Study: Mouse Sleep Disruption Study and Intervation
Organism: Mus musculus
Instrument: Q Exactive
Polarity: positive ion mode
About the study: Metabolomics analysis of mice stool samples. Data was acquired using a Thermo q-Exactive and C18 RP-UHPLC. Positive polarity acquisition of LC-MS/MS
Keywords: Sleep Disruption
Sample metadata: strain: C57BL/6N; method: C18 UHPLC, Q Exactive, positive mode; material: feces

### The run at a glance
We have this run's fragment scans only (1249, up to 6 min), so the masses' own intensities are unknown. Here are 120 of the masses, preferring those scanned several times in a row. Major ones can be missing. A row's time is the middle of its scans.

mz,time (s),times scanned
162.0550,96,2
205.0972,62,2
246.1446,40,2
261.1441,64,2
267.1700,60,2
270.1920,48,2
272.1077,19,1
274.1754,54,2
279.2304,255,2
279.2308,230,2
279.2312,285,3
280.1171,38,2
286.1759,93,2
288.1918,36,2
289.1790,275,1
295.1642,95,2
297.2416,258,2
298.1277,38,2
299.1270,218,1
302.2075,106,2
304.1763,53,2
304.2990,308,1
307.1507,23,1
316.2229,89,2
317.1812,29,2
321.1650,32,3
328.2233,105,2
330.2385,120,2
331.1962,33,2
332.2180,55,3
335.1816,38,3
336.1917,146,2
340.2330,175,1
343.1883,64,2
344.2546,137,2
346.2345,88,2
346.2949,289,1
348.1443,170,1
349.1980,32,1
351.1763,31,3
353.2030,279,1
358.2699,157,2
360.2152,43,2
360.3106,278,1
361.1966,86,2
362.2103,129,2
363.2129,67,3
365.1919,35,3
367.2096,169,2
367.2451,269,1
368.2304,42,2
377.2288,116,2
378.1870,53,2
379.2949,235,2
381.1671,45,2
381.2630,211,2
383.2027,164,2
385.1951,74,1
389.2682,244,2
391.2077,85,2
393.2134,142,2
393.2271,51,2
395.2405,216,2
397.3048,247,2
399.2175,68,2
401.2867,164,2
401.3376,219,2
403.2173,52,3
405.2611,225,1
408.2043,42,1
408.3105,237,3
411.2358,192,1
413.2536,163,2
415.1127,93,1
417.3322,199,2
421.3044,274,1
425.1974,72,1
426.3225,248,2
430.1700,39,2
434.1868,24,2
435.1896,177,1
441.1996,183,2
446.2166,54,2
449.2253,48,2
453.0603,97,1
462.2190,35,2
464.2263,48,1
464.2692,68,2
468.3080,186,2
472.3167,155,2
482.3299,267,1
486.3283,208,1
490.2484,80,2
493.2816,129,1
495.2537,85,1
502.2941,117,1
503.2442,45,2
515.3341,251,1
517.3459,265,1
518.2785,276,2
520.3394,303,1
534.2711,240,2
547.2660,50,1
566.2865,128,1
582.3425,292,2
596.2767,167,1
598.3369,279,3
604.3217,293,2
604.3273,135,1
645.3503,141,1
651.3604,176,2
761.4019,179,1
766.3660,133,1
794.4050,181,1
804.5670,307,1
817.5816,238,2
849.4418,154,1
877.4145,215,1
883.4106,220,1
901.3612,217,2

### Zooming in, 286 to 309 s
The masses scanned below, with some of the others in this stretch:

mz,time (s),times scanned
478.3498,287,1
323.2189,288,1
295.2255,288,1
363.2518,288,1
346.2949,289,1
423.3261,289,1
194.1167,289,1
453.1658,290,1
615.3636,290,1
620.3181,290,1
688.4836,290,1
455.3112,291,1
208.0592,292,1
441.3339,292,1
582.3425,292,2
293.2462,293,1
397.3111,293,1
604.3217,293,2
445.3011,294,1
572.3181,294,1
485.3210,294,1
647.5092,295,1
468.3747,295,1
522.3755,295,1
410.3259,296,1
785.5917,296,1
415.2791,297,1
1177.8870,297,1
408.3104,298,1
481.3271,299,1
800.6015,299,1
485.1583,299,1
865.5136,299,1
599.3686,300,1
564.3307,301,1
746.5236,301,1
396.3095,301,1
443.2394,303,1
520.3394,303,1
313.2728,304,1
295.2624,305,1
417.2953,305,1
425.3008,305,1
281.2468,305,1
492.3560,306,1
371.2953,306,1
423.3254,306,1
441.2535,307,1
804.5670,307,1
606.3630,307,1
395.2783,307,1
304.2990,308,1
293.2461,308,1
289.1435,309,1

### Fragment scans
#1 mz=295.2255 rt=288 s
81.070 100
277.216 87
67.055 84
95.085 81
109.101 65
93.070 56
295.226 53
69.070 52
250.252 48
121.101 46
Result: C18H31O3+; most likely C18H30O3 as [M+H]+. No structure assigned. Likely class: Fatty Acyls.
Peaks:
  295.226: precursor
  277.216: C18H29O2+
  121.101: C9H13+
  109.101: C8H13+
  95.085: C7H11+
  93.070: C7H9+
  81.070: C6H9+
  69.070: C5H9+
  67.055: C5H7+

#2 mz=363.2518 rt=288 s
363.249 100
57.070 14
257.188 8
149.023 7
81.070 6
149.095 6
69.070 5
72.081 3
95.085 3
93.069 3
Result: Small ions: 95.085 C7H11+, 93.069 C7H9+, 81.070 C6H9+, 72.081 C4H10N+, 69.070 C5H9+, 57.070 C4H9+.

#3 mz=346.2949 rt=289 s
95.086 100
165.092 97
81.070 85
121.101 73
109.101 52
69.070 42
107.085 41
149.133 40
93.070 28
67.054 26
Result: Composition C19H40NO4+; not identified further. A better scan would help confirm this.
Peaks:
  165.092: C10H13O2+
  149.133: C11H17+
  121.101: C9H13+
  109.101: C8H13+
  107.085: C8H11+
  95.086: C7H11+
  93.070: C7H9+
  81.070: C6H9+
  69.070: C5H9+
  67.054: C5H7+

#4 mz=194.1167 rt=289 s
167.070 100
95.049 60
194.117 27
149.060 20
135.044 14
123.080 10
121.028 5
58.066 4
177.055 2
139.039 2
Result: Composition C11H16NO2+; not identified further.

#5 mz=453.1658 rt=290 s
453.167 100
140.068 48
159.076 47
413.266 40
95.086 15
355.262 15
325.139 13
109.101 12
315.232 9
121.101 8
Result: Small ions: 121.101 C9H13+, 109.101 C8H13+, 95.086 C7H11+.

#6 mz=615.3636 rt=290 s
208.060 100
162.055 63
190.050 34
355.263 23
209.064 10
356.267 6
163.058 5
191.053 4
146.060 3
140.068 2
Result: Best ion formula, uncertain: C34H51N2O8+. Likely class: Steroids and steroid derivatives.
Peaks:
  355.263: C24H35O2+
  208.060: C10H10NO4+
  190.050: C10H8NO3+
  162.055: C9H8NO2+

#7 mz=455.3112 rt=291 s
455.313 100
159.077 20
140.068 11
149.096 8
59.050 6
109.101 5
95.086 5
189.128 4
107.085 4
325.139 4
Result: Small ions: 109.101 C8H13+, 107.085 C8H11+, 95.086 C7H11+, 59.050 C3H7O+.

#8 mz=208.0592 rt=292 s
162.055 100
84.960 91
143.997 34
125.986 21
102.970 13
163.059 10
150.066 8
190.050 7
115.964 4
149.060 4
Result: C10H10NO4+; most likely C10H9NO4 as [M+H]+. No structure assigned. Some main peaks are unassigned, so the spectrum may be mixed.

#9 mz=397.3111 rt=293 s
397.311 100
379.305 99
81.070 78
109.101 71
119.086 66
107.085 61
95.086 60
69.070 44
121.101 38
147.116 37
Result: Composition C27H41O2+; not identified further.
Peaks:
  397.311: precursor
  147.116: C11H15+
  121.101: C9H13+
  119.086: C9H11+
  109.101: C8H13+
  107.085: C8H11+
  95.086: C7H11+
  81.070: C6H9+
  69.070: C5H9+

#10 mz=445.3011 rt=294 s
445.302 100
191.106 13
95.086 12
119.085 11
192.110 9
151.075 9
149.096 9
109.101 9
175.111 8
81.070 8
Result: Best ion formula, uncertain: C24H42N2NaO4+. Another ion of the same compound would help confirm this.
Peaks:
  445.302: precursor
  191.106: C12H15O2+
  175.111: C12H15O+
  151.075: C9H11O2+
  149.096: C10H13O+
  119.085: C9H11+
  109.101: C8H13+
  95.086: C7H11+
  81.070: C6H9+

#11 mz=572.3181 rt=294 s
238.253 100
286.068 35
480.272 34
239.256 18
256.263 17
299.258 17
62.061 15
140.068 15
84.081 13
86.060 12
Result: Small ions: 86.060 C4H8NO+, 84.081 C5H10N+, 62.061 C2H8NO+.

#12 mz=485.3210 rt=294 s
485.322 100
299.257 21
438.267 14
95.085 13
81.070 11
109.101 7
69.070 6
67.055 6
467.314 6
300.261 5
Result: Small ions: 109.101 C8H13+, 95.085 C7H11+, 81.070 C6H9+, 69.070 C5H9+, 67.055 C5H7+.

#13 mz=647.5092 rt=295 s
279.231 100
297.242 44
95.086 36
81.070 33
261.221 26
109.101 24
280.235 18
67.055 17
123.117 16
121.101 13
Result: Best ion formula, uncertain: C36H71O9+. Another ion of the same compound would help confirm this.
Peaks:
  297.242: C18H33O3+
  279.231: C18H31O2+
  261.221: C18H29O+
  123.117: C9H15+
  121.101: C9H13+
  109.101: C8H13+
  95.086: C7H11+
  81.070: C6H9+
  67.055: C5H7+

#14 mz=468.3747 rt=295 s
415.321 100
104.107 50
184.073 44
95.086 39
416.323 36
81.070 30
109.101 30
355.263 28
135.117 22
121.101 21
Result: Small ions: 135.117 C10H15+, 121.101 C9H13+, 109.101 C8H13+, 104.107 C5H14NO+, 95.086 C7H11+, 81.070 C6H9+. Possible markers: 104.107 (choline).

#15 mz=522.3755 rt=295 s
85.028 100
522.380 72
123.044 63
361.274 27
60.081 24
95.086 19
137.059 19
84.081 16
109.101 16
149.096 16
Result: C30H52NO6+; most likely C30H51NO6 as [M+H]+. No structure assigned.
Candidates for C30H51NO6 [M+H]+, with the chance of each:
  13% C[N+](C)(C)CC(CC(=O)[O-])OC(=O)CCCCCCCCCCCCCCCCc1cc(O)cc(O)c1 (in silico)
  4% CC(CCCCCCCCCCCCCCc1cc(O)cc(O)c1)C(=O)OC(CC(=O)[O-])C[N+](C)(C)C (in silico)
  83% none of these
Peaks:
  522.380: precursor
  361.274: C23H37O3+
  149.096: C10H13O+
  137.059: C8H9O2+
  123.044: C7H7O2+
  109.101: C8H13+
  95.086: C7H11+
  85.028: C4H5O2+
  84.081: C5H10N+
  60.081: C3H10N+

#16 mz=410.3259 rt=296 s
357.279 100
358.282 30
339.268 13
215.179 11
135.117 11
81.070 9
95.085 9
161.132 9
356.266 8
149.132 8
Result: [M+NH4]+ of Deoxycholic acid (C24H40O4); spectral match. CC(CCC(=O)O)C1CCC2C3CCC4CC(O)CCC4(C)C3CC(O)C12C The isomer ChenoDeoxyCholic acid (CC(CCC(=O)O)C1CCC2C3C(O)CC4CC(O)CCC4(C)C3CCC12C) fits about as well. Compound class: Lipids and lipid-like molecules / Steroids and steroid derivatives.
Peaks:
  357.279: C24H37O2+
  339.268: C24H35O+
  215.179: C16H23+
  161.132: C12H17+
  149.132: C11H17+
  135.117: C10H15+
  95.085: C7H11+
  81.070: C6H9+

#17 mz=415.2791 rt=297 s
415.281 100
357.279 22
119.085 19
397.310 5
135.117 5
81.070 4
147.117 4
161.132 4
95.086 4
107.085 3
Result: Elutes with scan 16, and together they fit one molecule, C24H40O4, as [M+NH4]+ there and [M+Na]+ here. [M+Na]+ of C24H40O4; best candidate, uncertain: Deoxycholic acid, CC(CCC(=O)O)C1CCC2C3CCC4CC(O)CCC4(C)C3CC(O)C12C.
Candidates for C24H40O4 [M+Na]+, with the chance of each:
  63% Deoxycholic acid, CC(CCC(=O)O)C1CCC2C3CCC4CC(O)CCC4(C)C3CC(O)C12C
  37% none of these
Peaks:
  415.281: precursor
  357.279: C24H37O2+
  161.132: C12H17+
  147.117: C11H15+
  135.117: C10H15+
  119.085: C9H11+
  107.085: C8H11+
  95.086: C7H11+
  81.070: C6H9+

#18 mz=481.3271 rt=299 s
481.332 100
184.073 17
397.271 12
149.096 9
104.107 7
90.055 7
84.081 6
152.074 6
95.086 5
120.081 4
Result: Small ions: 104.107 C5H14NO+, 95.086 C7H11+, 90.055 C3H8NO2+, 84.081 C5H10N+. Possible markers: 104.107 (choline), 84.081 (lysine or pipecolate immonium).

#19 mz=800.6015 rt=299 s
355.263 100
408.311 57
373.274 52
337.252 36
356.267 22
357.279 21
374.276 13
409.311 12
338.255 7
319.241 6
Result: Best ion formula, uncertain: C48H82NO8+. Another ion of the same compound would help confirm this.
Peaks:
  409.311: C28H41O2+
  408.311: C24H42NO4+
  373.274: C24H37O3+
  357.279: C24H37O2+
  355.263: C24H35O2+
  337.252: C24H33O+
  319.241: C24H31+

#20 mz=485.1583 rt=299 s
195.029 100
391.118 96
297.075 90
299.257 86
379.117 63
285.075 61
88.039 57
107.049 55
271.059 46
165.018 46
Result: C29H25O7+; most likely C29H24O7 as [M+H]+. No structure assigned.
Peaks:
  391.118: C23H19O6+
  379.117: C22H19O6+
  297.075: C17H13O5+
  285.075: C16H13O5+
  271.059: C15H11O5+
  195.029: C9H7O5+
  165.018: C8H5O4+
  107.049: C7H7O+

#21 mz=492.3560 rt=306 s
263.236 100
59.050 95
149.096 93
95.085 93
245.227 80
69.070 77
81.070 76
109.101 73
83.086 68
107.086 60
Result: Small ions: 149.096 C10H13O+, 109.101 C8H13+, 107.086 C8H11+, 95.085 C7H11+, 83.086 C6H11+, 81.070 C6H9+, 69.070 C5H9+, 59.050 C3H7O+.

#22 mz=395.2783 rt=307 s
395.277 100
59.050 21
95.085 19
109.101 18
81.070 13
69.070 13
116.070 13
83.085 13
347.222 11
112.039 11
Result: Small ions: 116.070 C5H10NO2+, 112.039 C5H6NO2+, 109.101 C8H13+, 95.085 C7H11+, 83.085 C6H11+, 81.070 C6H9+, 69.070 C5H9+, 59.050 C3H7O+.

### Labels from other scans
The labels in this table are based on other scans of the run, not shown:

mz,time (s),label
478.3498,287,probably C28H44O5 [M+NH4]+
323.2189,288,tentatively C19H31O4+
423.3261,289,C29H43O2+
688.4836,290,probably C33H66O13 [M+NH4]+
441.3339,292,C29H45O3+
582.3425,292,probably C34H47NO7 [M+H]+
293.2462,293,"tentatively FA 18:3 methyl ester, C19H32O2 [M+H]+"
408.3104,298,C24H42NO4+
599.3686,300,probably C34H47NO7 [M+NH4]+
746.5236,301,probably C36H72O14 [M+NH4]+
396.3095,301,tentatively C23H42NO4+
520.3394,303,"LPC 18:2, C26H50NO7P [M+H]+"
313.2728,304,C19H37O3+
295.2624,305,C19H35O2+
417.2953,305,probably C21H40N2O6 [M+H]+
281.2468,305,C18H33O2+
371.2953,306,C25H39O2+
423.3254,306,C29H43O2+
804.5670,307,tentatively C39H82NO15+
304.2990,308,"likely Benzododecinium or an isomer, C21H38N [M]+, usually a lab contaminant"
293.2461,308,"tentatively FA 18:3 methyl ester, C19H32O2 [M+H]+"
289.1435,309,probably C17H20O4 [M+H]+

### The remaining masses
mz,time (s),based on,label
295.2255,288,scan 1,probably C18H30O3 [M+H]+
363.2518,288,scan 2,unlabelled
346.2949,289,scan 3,probably C19H40NO4+
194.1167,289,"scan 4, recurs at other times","probably C11H16NO2+ (perhaps background, or a peak's tail)"
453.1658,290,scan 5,unlabelled
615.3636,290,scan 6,tentatively C34H51N2O8+
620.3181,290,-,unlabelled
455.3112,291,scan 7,unlabelled
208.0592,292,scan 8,probably C10H9NO4 [M+H]+ (the spectrum may be mixed)
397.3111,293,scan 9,C27H41O2+
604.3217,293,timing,probably [M+Na]+ of the molecule that gives 582.3425 (C34H47NO7)
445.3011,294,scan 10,tentatively C24H42N2NaO4+
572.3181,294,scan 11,unlabelled
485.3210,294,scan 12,unlabelled
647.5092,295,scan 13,tentatively C36H71O9+
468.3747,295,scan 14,unlabelled
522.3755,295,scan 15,probably C30H51NO6 [M+H]+
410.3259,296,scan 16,"putatively Deoxycholic acid or an isomer, C24H40O4 [M+NH4]+"
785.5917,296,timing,probably [2M+H]+ of the molecule that gives 410.3259 (putatively Deoxycholic acid or an isomer)
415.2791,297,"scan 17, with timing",probably [M+Na]+ of the molecule that gives 410.3259 (putatively Deoxycholic acid or an isomer)
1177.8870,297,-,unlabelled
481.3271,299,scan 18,unlabelled
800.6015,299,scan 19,tentatively C48H82NO8+
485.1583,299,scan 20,probably C29H24O7 [M+H]+
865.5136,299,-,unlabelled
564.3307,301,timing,probably [M+H-H2O]+ of the molecule that gives 599.3686 (C34H47NO7)
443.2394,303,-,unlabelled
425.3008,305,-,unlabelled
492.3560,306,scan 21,unlabelled
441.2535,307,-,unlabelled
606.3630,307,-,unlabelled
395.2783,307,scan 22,unlabelled

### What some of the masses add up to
- At 292 s, 2 masses probably come from one molecule, C34H47NO7: 582.3425 [M+H]+ and 604.3217 [M+Na]+.
- At 296 s, 3 masses probably come from one molecule, putatively Deoxycholic acid or an isomer (C24H40O4): 410.3259 [M+NH4]+, 415.2791 [M+Na]+ and 785.5917 [2M+H]+.
- At 300 s, 2 masses probably come from one molecule, C34H47NO7: 599.3686 [M+NH4]+ and 564.3307 [M+H-H2O]+.